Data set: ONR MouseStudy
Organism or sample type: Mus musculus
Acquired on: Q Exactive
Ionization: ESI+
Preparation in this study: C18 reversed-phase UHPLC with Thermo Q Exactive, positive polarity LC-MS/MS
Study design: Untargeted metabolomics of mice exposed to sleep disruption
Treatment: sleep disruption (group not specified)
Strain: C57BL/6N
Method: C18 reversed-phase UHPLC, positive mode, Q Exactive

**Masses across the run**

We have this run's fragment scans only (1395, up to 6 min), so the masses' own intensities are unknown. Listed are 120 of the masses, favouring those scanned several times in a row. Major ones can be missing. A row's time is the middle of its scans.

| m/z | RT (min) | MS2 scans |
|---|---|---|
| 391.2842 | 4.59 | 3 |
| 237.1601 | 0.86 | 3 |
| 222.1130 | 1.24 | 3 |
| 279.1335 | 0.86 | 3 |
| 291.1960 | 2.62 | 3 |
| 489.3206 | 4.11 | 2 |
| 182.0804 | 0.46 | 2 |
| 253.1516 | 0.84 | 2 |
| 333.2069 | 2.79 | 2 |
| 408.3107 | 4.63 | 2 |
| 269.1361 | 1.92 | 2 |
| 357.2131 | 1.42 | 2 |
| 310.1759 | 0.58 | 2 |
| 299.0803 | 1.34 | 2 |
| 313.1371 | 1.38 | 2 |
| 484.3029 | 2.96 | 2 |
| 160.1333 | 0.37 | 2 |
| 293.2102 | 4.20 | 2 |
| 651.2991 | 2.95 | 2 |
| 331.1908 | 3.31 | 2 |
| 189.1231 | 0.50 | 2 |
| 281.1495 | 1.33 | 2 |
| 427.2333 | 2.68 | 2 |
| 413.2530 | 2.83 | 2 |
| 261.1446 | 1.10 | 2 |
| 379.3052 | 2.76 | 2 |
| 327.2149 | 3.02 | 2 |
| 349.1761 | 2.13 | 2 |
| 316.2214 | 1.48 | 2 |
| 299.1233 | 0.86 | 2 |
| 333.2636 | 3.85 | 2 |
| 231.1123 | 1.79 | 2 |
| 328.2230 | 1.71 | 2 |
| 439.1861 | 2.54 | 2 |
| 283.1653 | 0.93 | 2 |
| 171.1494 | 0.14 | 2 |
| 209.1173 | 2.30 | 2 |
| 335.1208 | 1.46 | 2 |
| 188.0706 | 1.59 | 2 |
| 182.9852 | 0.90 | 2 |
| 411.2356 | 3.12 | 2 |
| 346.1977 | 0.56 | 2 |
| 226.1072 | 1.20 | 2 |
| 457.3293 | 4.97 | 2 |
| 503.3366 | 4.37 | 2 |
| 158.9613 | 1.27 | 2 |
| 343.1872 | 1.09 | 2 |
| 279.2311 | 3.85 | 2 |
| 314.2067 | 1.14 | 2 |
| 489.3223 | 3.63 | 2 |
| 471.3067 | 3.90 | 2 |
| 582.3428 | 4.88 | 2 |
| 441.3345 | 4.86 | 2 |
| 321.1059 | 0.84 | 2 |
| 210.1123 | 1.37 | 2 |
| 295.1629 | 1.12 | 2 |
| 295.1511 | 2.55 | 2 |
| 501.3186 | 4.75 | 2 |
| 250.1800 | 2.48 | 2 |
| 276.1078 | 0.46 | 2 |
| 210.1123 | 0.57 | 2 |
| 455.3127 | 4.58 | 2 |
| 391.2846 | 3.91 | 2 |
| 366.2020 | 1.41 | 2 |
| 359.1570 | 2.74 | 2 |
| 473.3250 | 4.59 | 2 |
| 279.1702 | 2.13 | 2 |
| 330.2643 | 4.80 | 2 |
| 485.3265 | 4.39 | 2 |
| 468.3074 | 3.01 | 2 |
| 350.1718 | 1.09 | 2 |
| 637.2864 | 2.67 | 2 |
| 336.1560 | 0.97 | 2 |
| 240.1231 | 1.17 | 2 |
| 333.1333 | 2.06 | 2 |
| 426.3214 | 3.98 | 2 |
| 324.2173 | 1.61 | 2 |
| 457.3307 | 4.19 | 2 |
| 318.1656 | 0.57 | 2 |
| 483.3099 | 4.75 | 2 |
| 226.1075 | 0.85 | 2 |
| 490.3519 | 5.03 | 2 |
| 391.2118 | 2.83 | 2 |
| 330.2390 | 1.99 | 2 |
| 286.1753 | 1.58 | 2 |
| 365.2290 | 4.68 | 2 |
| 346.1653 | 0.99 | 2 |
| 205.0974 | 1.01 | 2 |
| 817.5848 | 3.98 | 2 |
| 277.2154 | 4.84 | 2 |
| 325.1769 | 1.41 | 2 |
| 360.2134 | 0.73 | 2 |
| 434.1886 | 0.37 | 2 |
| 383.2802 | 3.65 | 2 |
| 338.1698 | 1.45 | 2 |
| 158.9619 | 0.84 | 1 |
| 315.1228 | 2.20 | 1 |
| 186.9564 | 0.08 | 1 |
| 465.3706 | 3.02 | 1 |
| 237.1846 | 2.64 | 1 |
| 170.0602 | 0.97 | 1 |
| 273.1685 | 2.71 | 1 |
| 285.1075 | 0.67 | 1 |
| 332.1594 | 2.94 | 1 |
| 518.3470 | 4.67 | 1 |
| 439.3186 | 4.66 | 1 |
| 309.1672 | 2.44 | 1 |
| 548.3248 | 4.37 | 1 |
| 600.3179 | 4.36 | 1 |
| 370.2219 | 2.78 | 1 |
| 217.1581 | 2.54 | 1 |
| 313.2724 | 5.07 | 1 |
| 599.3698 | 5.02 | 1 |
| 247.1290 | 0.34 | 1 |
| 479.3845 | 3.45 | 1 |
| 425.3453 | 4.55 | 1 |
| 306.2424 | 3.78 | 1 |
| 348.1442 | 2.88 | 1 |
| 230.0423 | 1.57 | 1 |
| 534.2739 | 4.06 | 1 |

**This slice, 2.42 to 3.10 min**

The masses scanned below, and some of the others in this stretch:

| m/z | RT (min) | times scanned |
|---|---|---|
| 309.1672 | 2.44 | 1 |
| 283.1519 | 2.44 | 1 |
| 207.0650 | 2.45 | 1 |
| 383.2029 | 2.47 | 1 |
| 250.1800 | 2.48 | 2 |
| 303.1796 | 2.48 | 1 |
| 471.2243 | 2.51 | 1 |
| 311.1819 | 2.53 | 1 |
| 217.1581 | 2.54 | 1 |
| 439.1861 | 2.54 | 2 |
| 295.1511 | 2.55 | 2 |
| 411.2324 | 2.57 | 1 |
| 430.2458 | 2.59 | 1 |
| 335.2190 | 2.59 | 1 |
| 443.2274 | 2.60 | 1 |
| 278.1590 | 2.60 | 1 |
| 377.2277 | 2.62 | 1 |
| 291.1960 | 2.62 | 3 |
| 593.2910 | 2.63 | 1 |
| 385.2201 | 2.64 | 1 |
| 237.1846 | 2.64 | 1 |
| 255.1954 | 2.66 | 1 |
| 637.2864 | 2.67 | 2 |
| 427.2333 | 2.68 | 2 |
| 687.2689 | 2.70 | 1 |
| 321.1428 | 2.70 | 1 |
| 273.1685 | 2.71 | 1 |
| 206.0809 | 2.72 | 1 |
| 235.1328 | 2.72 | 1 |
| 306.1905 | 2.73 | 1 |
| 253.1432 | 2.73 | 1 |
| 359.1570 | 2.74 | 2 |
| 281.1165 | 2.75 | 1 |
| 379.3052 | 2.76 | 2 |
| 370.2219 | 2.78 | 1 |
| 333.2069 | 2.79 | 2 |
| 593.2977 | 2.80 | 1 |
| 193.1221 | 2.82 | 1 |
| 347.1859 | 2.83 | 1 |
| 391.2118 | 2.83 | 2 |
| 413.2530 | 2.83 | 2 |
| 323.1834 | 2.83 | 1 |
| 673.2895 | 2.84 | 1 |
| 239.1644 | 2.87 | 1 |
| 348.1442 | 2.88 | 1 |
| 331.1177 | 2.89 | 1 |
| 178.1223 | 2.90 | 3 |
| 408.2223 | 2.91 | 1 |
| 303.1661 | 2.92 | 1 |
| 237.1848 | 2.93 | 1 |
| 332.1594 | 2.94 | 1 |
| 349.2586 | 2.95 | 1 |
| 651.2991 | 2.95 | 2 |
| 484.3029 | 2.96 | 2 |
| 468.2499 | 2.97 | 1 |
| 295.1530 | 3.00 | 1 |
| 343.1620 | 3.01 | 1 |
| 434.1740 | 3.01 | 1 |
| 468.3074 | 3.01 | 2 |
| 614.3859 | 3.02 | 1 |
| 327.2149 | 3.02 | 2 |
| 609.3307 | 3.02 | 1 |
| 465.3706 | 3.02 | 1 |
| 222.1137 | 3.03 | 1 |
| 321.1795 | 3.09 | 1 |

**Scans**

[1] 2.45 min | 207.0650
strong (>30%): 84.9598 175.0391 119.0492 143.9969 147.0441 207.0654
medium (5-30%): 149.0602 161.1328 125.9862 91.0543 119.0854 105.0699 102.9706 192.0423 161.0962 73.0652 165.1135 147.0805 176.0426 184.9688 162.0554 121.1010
Ion formula C11H11O4+; adduct and structure open.

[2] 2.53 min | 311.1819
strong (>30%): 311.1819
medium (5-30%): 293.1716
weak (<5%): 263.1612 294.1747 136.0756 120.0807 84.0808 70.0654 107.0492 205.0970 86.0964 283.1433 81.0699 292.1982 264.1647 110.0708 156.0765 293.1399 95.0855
Precursor loses H2O to 293.1716. By mass alone: 84.0808 C5H10N+, 70.0654 C4H8N+. Tentative formulas, best first: C12H27N2O7+, score 0.18.

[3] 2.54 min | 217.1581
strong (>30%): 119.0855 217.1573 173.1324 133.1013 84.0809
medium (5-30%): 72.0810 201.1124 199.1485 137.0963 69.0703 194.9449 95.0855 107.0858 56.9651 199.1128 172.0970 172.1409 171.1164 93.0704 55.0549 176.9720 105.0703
Precursor loses H2O to 199.1485. By mass alone: 173.1324 C13H17+, 171.1164 C13H15+, 119.0855 C9H11+, 107.0858 C8H11+, 105.0703 C8H9+, 95.0855 C7H11+, 93.0704 C7H9+, 69.0703 C5H9+, 55.0549 C4H7+.

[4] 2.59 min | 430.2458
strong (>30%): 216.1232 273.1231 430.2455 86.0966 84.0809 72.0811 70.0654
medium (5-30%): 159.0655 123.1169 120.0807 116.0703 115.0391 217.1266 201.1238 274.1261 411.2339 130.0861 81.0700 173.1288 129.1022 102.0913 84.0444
Tentatively COC(=O)CCC(=O)OCCN1C(C)(C)CC(OC(=O)CCC(=O)OC)CC1(C)C (C21H35NO8, [M+H]+). A better scan would help confirm this.
Possible structures for C21H35NO8 [M+H]+ (probability): COC(=O)CCC(=O)OCCN1C(C)(C)CC(OC(=O)CCC(=O)OC)CC1(C)C 0.60; something else 0.40
Peaks: m/z 430.2455 C21H36NO8+ precursor; m/z 216.1232 C10H18NO4+; m/z 159.0655 C7H11O4+; m/z 130.0861 C6H12NO2+; m/z 123.1169 C9H15+; m/z 120.0807 C8H10N+; m/z 116.0703 C5H10NO2+; m/z 115.0391 C5H7O3+; m/z 102.0913 C5H12NO+; m/z 86.0966 C5H12N+; m/z 84.0809 C5H10N+; m/z 84.0444 C4H6NO+; m/z 81.0700 C6H9+; m/z 72.0811 C4H10N+; m/z 70.0654 C4H8N+

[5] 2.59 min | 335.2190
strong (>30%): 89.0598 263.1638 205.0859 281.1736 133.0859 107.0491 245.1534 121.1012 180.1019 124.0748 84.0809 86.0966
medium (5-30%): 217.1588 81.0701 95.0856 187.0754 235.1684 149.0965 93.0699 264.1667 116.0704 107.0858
By mass alone: 116.0704 C5H10NO2+, 107.0858 C8H11+, 95.0856 C7H11+, 93.0699 C7H9+, 89.0598 C4H9O2+, 86.0966 C5H12N+, 84.0809 C5H10N+, 81.0701 C6H9+. Commonly read as 89.0598 (polyethylene glycol unit), 86.0966 (leucine or isoleucine immonium), 84.0809 (lysine or pipecolate immonium), though other structures fit.

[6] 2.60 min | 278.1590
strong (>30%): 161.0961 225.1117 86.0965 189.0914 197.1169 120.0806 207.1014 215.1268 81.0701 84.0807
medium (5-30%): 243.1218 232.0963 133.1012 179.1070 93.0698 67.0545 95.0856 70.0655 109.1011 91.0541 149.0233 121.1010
Ion formula C12H24NO6+; adduct and structure open. A better scan would help confirm this.
Peaks: m/z 243.1218 C12H19O5+ (H2O + NH3 lost); m/z 225.1117 C12H17O4+ (2 H2O + NH3 lost); m/z 215.1268 C11H19O4+ (CH5NO2 lost); m/z 207.1014 C12H15O3+; m/z 197.1169 C11H17O3+; m/z 189.0914 C12H13O2+; m/z 179.1070 C11H15O2+; m/z 161.0961 C11H13O+; m/z 149.0233 C8H5O3+; m/z 109.1011 C8H13+; m/z 95.0856 C7H11+; m/z 93.0698 C7H9+; m/z 91.0541 C7H7+; m/z 81.0701 C6H9+; m/z 67.0545 C5H7+

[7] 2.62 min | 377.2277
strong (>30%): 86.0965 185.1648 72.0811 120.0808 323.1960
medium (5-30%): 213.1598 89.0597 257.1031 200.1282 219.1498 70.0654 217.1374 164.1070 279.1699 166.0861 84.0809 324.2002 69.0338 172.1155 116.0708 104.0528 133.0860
Likely formula C17H32N2O7 ([M+H]+, ion C17H33N2O7+). A better scan would help confirm this.
Peaks: m/z 323.1960 C17H27N2O4+ (3 H2O lost); m/z 279.1699 C15H23N2O3+; m/z 213.1598 C11H21N2O2+; m/z 200.1282 C10H18NO3+; m/z 185.1648 C10H21N2O+; m/z 166.0861 C9H12NO2+; m/z 164.1070 C10H14NO+; m/z 120.0808 C8H10N+; m/z 116.0708 C5H10NO2+; m/z 89.0597 C4H9O2+; m/z 86.0965 C5H12N+; m/z 84.0809 C5H10N+; m/z 72.0811 C4H10N+; m/z 70.0654 C4H8N+; m/z 69.0338 C4H5O+

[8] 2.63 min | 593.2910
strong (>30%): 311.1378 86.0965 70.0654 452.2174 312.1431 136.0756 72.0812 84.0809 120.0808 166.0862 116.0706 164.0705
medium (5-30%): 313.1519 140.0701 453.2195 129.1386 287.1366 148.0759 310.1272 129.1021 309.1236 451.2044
By mass alone: 129.1386 C7H17N2+, 120.0808 C8H10N+, 116.0706 C5H10NO2+, 86.0965 C5H12N+, 84.0809 C5H10N+, 72.0812 C4H10N+, 70.0654 C4H8N+. Commonly read as 120.0808 (phenylalanine immonium), 86.0965 (leucine or isoleucine immonium), 84.0809 (lysine or pipecolate immonium), though other structures fit.

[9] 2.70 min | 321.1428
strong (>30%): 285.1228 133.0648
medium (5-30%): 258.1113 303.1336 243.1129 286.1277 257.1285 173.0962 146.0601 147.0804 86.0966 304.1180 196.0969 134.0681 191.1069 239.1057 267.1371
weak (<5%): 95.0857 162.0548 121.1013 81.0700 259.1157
Tentative composition C16H21N2O5+.
Peaks: m/z 304.1180 C16H18NO5+ (NH3 lost); m/z 303.1336 C16H19N2O4+ (H2O lost); m/z 285.1228 C16H17N2O3+ (2 H2O lost); m/z 258.1113 C15H16NO3+ (CH5NO2 lost); m/z 257.1285 C15H17N2O2+ (CH2O2 + H2O lost); m/z 243.1129 C14H15N2O2+ (C2H6O3 lost); m/z 196.0969 C10H14NO3+; m/z 191.1069 C12H15O2+; m/z 173.0962 C12H13O+; m/z 162.0548 C9H8NO2+; m/z 147.0804 C10H11O+; m/z 146.0601 C9H8NO+; m/z 133.0648 C9H9O+; m/z 95.0857 C7H11+; m/z 86.0966 C5H12N+

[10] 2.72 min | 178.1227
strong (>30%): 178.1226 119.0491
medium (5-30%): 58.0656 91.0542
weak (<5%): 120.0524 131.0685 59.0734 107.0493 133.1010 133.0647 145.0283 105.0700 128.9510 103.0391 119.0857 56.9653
Ion formula C11H16NO+; adduct and structure open. Likely class: Benzene and substituted derivatives.
Possible structures for C11H16NO [M]+ (probability): (3-formylphenyl)methyl-trimethylazanium, C[N+](C)(C)Cc1cccc(C=O)c1 0.34; (2-formylphenyl)methyl-trimethylazanium, C[N+](C)(C)Cc1ccccc1C=O 0.27; trimethyl(phenacyl)azanium, C[N+](C)(C)CC(=O)c1ccccc1 0.16; (4-formylphenyl)methyl-trimethylazanium, C[N+](C)(C)Cc1ccc(C=O)cc1 0.04; something else 0.19
Peaks: m/z 178.1226 C11H16NO+ precursor; m/z 119.0491 C8H7O+ (C3H9N lost); m/z 91.0542 C7H7+ (C4H9NO lost); m/z 58.0656 C3H8N+

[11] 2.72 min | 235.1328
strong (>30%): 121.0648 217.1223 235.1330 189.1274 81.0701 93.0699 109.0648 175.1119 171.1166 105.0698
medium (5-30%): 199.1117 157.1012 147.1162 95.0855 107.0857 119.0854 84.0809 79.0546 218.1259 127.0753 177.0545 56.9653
Precursor loses H2O to 217.1223, CH2O2 to 189.1274, C2H4O2 to 175.1119, CH2O2 + H2O to 171.1166. By mass alone: 171.1166 C13H15+, 157.1012 C12H13+, 147.1162 C11H15+, 119.0854 C9H11+, 107.0857 C8H11+, 105.0698 C8H9+, 95.0855 C7H11+, 93.0699 C7H9+, 84.0809 C5H10N+, 81.0701 C6H9+, 79.0546 C6H7+. Commonly read as 84.0809 (lysine or pipecolate immonium), though other structures fit.

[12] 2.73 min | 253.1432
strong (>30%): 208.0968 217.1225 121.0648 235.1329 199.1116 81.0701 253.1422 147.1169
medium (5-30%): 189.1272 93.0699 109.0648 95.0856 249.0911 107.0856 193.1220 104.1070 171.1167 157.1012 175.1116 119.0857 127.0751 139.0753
Ion formula C14H21O4+; adduct and structure open.
Peaks: m/z 253.1422 C14H21O4+ precursor; m/z 235.1329 C14H19O3+ (H2O lost); m/z 217.1225 C14H17O2+ (2 H2O lost); m/z 199.1116 C14H15O+ (3 H2O lost); m/z 193.1220 C12H17O2+ (C2H4O2 lost); m/z 189.1272 C13H17O+ (CH2O2 + H2O lost); m/z 175.1116 C12H15O+ (C2H6O3 lost); m/z 171.1167 C13H15+; m/z 157.1012 C12H13+; m/z 147.1169 C11H15+; m/z 139.0753 C8H11O2+; m/z 127.0751 C7H11O2+; m/z 121.0648 C8H9O+; m/z 119.0857 C9H11+; m/z 109.0648 C7H9O+; m/z 107.0856 C8H11+; m/z 95.0856 C7H11+; m/z 93.0699 C7H9+; m/z 81.0701 C6H9+

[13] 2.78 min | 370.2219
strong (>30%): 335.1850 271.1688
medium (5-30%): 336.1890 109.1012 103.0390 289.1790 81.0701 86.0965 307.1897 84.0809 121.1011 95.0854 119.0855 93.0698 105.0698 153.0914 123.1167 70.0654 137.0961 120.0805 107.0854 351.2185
Tentative composition C19H32NO6+. A better scan would help confirm this.
Peaks: m/z 335.1850 C19H27O5+ (H2O + NH3 lost); m/z 307.1897 C18H27O4+ (CH5NO2 lost); m/z 289.1790 C18H25O3+; m/z 271.1688 C18H23O2+; m/z 153.0914 C9H13O2+; m/z 137.0961 C9H13O+; m/z 123.1167 C9H15+; m/z 120.0805 C8H10N+; m/z 119.0855 C9H11+; m/z 109.1012 C8H13+; m/z 107.0854 C8H11+; m/z 105.0698 C8H9+; m/z 103.0390 C4H7O3+; m/z 95.0854 C7H11+; m/z 93.0698 C7H9+; m/z 86.0965 C5H12N+; m/z 84.0809 C5H10N+; m/z 81.0701 C6H9+; m/z 70.0654 C4H8N+

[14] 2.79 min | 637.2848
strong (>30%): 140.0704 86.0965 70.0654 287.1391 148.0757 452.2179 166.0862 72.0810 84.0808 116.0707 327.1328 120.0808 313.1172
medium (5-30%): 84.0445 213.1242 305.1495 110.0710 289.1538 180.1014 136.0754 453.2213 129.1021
Likely formula C33H40N4O9 ([M+H]+, ion C33H41N4O9+). Likely class: Tetrapyrroles and derivatives.
Peaks: m/z 452.2179 C25H30N3O5+; m/z 327.1328 C18H19N2O4+; m/z 313.1172 C17H17N2O4+; m/z 305.1495 C16H21N2O4+; m/z 289.1538 C16H21N2O3+; m/z 287.1391 C16H19N2O3+; m/z 213.1242 C10H17N2O3+; m/z 180.1014 C10H14NO2+; m/z 166.0862 C9H12NO2+; m/z 148.0757 C9H10NO+; m/z 140.0704 C7H10NO2+; m/z 136.0754 C8H10NO+; m/z 129.1021 C6H13N2O+; m/z 120.0808 C8H10N+; m/z 116.0707 C5H10NO2+; m/z 110.0710 C5H8N3+; m/z 86.0965 C5H12N+; m/z 84.0808 C5H10N+; m/z 84.0445 C4H6NO+; m/z 72.0810 C4H10N+; m/z 70.0654 C4H8N+

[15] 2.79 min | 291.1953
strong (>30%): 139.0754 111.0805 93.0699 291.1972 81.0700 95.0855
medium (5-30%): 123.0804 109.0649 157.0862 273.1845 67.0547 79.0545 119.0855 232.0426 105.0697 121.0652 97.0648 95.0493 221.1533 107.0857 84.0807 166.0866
Formula only (level 4): ion C18H27O3+; adduct uncertain.
Peaks: m/z 291.1972 C18H27O3+ precursor; m/z 273.1845 C18H25O2+ (H2O lost); m/z 221.1533 C14H21O2+ (C4H6O lost); m/z 157.0862 C8H13O3+; m/z 139.0754 C8H11O2+; m/z 123.0804 C8H11O+; m/z 121.0652 C8H9O+; m/z 119.0855 C9H11+; m/z 111.0805 C7H11O+; m/z 109.0649 C7H9O+; m/z 107.0857 C8H11+; m/z 105.0697 C8H9+; m/z 97.0648 C6H9O+; m/z 95.0855 C7H11+; m/z 95.0493 C6H7O+; m/z 93.0699 C7H9+; m/z 81.0700 C6H9+; m/z 79.0545 C6H7+; m/z 67.0547 C5H7+

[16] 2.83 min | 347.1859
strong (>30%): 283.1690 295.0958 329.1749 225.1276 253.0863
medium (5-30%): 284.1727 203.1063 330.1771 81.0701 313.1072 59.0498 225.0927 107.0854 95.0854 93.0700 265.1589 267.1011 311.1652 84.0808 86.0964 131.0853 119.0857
Precursor loses H2O to 329.1749, 2 H2O to 311.1652, CH2O2 + H2O to 283.1690. By mass alone: 131.0853 C10H11+, 119.0857 C9H11+, 107.0854 C8H11+, 95.0854 C7H11+, 93.0700 C7H9+, 86.0964 C5H12N+, 84.0808 C5H10N+, 81.0701 C6H9+, 59.0498 C3H7O+.

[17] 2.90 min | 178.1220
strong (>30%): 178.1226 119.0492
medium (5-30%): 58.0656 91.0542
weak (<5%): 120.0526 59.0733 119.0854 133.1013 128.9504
Ion formula C11H16NO+; adduct and structure open.
Possible structures for C11H16NO [M]+ (probability): (3-formylphenyl)methyl-trimethylazanium, C[N+](C)(C)Cc1cccc(C=O)c1 0.34; (2-formylphenyl)methyl-trimethylazanium, C[N+](C)(C)Cc1ccccc1C=O 0.27; trimethyl(phenacyl)azanium, C[N+](C)(C)CC(=O)c1ccccc1 0.16; (4-formylphenyl)methyl-trimethylazanium, C[N+](C)(C)Cc1ccc(C=O)cc1 0.04; something else 0.19
Peaks: m/z 178.1226 C11H16NO+ precursor; m/z 119.0492 C8H7O+ (C3H9N lost); m/z 91.0542 C7H7+ (C4H9NO lost); m/z 58.0656 C3H8N+

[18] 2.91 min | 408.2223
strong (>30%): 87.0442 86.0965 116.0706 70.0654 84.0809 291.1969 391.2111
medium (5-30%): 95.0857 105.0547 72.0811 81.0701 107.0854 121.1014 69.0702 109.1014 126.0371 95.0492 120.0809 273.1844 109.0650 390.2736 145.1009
By mass alone: 145.1009 C11H13+, 120.0809 C8H10N+, 116.0706 C5H10NO2+, 109.1014 C8H13+, 107.0854 C8H11+, 105.0547 C4H9O3+, 95.0857 C7H11+, 87.0442 C4H7O2+, 86.0965 C5H12N+, 84.0809 C5H10N+, 81.0701 C6H9+, 72.0811 C4H10N+, 70.0654 C4H8N+, 69.0702 C5H9+. Commonly read as 120.0809 (phenylalanine immonium), 86.0965 (leucine or isoleucine immonium), 84.0809 (lysine or pipecolate immonium), though other structures fit. Tentative formulas, best first: C22H34NO4S+, score 0.11.

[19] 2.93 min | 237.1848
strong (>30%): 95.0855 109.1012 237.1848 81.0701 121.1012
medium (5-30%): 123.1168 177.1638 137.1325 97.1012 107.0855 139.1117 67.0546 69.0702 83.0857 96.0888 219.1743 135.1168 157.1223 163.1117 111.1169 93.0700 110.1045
Likely formula C15H24O2 ([M+H]+, ion C15H25O2+).
Peaks: m/z 237.1848 C15H25O2+ precursor; m/z 219.1743 C15H23O+ (H2O lost); m/z 177.1638 C13H21+ (C2H4O2 lost); m/z 163.1117 C11H15O+ (C4H10O lost); m/z 157.1223 C9H17O2+ (C6H8 lost); m/z 139.1117 C9H15O+ (C6H10O lost); m/z 137.1325 C10H17+; m/z 135.1168 C10H15+; m/z 123.1168 C9H15+; m/z 111.1169 C8H15+; m/z 109.1012 C8H13+; m/z 107.0855 C8H11+; m/z 97.1012 C7H13+; m/z 95.0855 C7H11+; m/z 93.0700 C7H9+; m/z 83.0857 C6H11+; m/z 81.0701 C6H9+; m/z 69.0702 C5H9+; m/z 67.0546 C5H7+

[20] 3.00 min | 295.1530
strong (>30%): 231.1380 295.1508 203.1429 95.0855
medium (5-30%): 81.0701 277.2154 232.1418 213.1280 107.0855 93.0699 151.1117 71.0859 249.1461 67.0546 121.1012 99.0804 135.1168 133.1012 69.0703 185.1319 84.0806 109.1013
Precursor loses CH2O2 + H2O to 231.1380. By mass alone: 135.1168 C10H15+, 109.1013 C8H13+, 107.0855 C8H11+, 95.0855 C7H11+, 93.0699 C7H9+, 84.0806 C5H10N+, 81.0701 C6H9+, 71.0859 C5H11+, 69.0703 C5H9+, 67.0546 C5H7+. Commonly read as 84.0806 (lysine or pipecolate immonium), though other structures fit.

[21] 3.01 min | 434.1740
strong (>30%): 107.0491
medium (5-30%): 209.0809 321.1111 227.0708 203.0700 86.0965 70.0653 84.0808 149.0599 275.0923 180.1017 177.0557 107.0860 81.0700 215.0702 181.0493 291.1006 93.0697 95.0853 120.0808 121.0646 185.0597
By mass alone: 120.0808 C8H10N+, 107.0860 C8H11+, 95.0853 C7H11+, 93.0697 C7H9+, 86.0965 C5H12N+, 84.0808 C5H10N+, 81.0700 C6H9+, 70.0653 C4H8N+. Tentative formulas, best first: C21H28N3O5S+, score 0.40.

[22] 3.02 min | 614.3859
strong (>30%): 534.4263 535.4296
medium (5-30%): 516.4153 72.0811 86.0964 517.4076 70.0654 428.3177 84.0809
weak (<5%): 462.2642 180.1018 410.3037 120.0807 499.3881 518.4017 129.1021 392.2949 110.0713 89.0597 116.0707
By mass alone: 86.0964 C5H12N+, 84.0809 C5H10N+, 72.0811 C4H10N+, 70.0654 C4H8N+.

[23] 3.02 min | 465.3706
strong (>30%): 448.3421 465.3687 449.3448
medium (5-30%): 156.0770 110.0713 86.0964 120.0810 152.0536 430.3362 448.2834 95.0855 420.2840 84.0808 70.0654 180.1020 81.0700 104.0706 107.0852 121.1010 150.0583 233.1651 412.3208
Tentative composition C27H49N2O4+.
Peaks: m/z 465.3687 C27H49N2O4+ precursor; m/z 448.3421 C27H46NO4+ (NH3 lost); m/z 412.3208 C27H42NO2+ (2 H2O + NH3 lost); m/z 233.1651 C14H21N2O+; m/z 180.1020 C10H14NO2+; m/z 120.0810 C8H10N+; m/z 107.0852 C8H11+; m/z 104.0706 C4H10NO2+; m/z 95.0855 C7H11+; m/z 86.0964 C5H12N+; m/z 84.0808 C5H10N+; m/z 81.0700 C6H9+; m/z 70.0654 C4H8N+

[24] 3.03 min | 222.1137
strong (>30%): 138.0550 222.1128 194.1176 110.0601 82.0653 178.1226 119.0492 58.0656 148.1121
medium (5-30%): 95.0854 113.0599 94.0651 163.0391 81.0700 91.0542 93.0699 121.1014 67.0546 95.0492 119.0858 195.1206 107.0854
Ion formula C12H16NO3+; adduct and structure open.
Peaks: m/z 222.1128 C12H16NO3+ precursor; m/z 194.1176 C11H16NO2+ (CO lost); m/z 178.1226 C11H16NO+ (CO2 lost); m/z 163.0391 C9H7O3+ (C3H9N lost); m/z 148.1121 C10H14N+ (C2H2O3 lost); m/z 138.0550 C7H8NO2+ (C5H8O lost); m/z 119.0858 C9H11+; m/z 119.0492 C8H7O+; m/z 113.0599 C6H9O2+; m/z 110.0601 C6H8NO+; m/z 107.0854 C8H11+; m/z 95.0854 C7H11+; m/z 95.0492 C6H7O+; m/z 94.0651 C6H8N+; m/z 93.0699 C7H9+; m/z 91.0542 C7H7+; m/z 82.0653 C5H8N+; m/z 81.0700 C6H9+; m/z 67.0546 C5H7+; m/z 58.0656 C3H8N+

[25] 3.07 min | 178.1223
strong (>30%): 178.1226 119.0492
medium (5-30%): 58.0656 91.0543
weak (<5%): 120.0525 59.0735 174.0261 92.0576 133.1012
Ion formula C11H16NO+; adduct and structure open.
Possible structures for C11H16NO [M]+ (probability): (3-formylphenyl)methyl-trimethylazanium, C[N+](C)(C)Cc1cccc(C=O)c1 0.18; (2-formylphenyl)methyl-trimethylazanium, C[N+](C)(C)Cc1ccccc1C=O 0.18; trimethyl(phenacyl)azanium, C[N+](C)(C)CC(=O)c1ccccc1 0.16; (4-formylphenyl)methyl-trimethylazanium, C[N+](C)(C)Cc1ccc(C=O)cc1 0.04; something else 0.44
Peaks: m/z 178.1226 C11H16NO+ precursor; m/z 119.0492 C8H7O+ (C3H9N lost); m/z 91.0543 C7H7+ (C4H9NO lost); m/z 58.0656 C3H8N+

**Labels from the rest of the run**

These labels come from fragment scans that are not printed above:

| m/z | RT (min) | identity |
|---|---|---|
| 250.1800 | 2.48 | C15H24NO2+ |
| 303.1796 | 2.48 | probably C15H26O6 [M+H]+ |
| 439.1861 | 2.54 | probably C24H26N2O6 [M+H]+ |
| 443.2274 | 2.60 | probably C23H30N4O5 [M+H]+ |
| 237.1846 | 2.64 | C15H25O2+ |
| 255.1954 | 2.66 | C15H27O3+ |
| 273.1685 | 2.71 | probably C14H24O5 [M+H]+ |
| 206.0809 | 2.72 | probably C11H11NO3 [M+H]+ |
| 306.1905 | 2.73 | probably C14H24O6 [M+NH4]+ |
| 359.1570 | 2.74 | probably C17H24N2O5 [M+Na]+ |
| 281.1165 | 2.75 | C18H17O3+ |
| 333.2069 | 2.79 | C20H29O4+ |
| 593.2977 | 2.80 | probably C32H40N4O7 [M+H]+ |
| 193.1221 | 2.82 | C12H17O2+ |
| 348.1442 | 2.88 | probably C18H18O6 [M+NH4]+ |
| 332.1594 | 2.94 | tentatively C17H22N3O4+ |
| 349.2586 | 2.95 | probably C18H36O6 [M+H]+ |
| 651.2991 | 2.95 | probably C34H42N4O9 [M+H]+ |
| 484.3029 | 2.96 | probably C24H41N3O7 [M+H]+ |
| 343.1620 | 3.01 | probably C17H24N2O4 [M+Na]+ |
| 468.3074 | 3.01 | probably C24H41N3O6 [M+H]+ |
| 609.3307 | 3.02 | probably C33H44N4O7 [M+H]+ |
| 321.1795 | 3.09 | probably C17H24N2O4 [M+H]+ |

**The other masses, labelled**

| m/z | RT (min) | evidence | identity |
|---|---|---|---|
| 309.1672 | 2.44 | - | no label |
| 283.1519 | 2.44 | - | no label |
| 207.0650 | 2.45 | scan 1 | probably C11H11O4+ |
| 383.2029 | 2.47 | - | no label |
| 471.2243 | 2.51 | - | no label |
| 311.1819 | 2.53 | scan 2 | no label |
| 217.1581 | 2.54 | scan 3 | no label |
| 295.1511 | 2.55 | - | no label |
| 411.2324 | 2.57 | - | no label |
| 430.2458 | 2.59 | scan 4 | tentatively COC(=O)CCC(=O)OCCN1C(C)(C)CC(OC(=O)CCC(=O)OC)CC1(C)C, C21H35NO8 [M+H]+, usually a lab contaminant |
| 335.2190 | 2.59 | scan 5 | no label |
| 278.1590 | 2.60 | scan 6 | probably C12H24NO6+ |
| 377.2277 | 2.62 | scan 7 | probably C17H32N2O7 [M+H]+ |
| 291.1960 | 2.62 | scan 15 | C18H27O3+ |
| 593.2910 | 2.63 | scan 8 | no label |
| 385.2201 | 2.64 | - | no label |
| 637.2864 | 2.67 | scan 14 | probably C33H40N4O9 [M+H]+ |
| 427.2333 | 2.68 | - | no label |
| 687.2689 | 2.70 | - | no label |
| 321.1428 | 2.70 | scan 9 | tentatively C16H21N2O5+ |
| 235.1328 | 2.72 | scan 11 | no label |
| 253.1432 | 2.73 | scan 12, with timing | probably [M+H-2H2O]+ of the molecule that gives 306.1905 (C14H24O6) |
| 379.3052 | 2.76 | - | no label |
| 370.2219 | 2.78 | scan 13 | tentatively C19H32NO6+ |
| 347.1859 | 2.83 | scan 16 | no label |
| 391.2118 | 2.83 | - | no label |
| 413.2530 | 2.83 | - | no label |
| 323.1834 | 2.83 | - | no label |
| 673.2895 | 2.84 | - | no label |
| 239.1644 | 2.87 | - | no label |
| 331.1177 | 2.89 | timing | probably [M+H]+ of the molecule that gives 348.1442 (C18H18O6) |
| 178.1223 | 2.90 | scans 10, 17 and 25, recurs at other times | C11H16NO+ (perhaps background, or a peak's tail) |
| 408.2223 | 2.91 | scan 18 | no label |
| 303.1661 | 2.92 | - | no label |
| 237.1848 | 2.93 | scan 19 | probably C15H24O2 [M+H]+ |
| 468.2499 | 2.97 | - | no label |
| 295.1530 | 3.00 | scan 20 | no label |
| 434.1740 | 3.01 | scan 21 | no label |
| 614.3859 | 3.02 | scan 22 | no label |
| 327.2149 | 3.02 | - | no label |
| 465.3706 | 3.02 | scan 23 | tentatively C27H49N2O4+ |
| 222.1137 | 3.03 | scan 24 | C12H16NO3+ |

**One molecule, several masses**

- At 2.73 min, 2 masses probably come from one molecule, C14H24O6: 306.1905 [M+NH4]+ and 253.1432 [M+H-2H2O]+.
- At 2.88 min, 2 masses probably come from one molecule, C18H18O6: 348.1442 [M+NH4]+ and 331.1177 [M+H]+.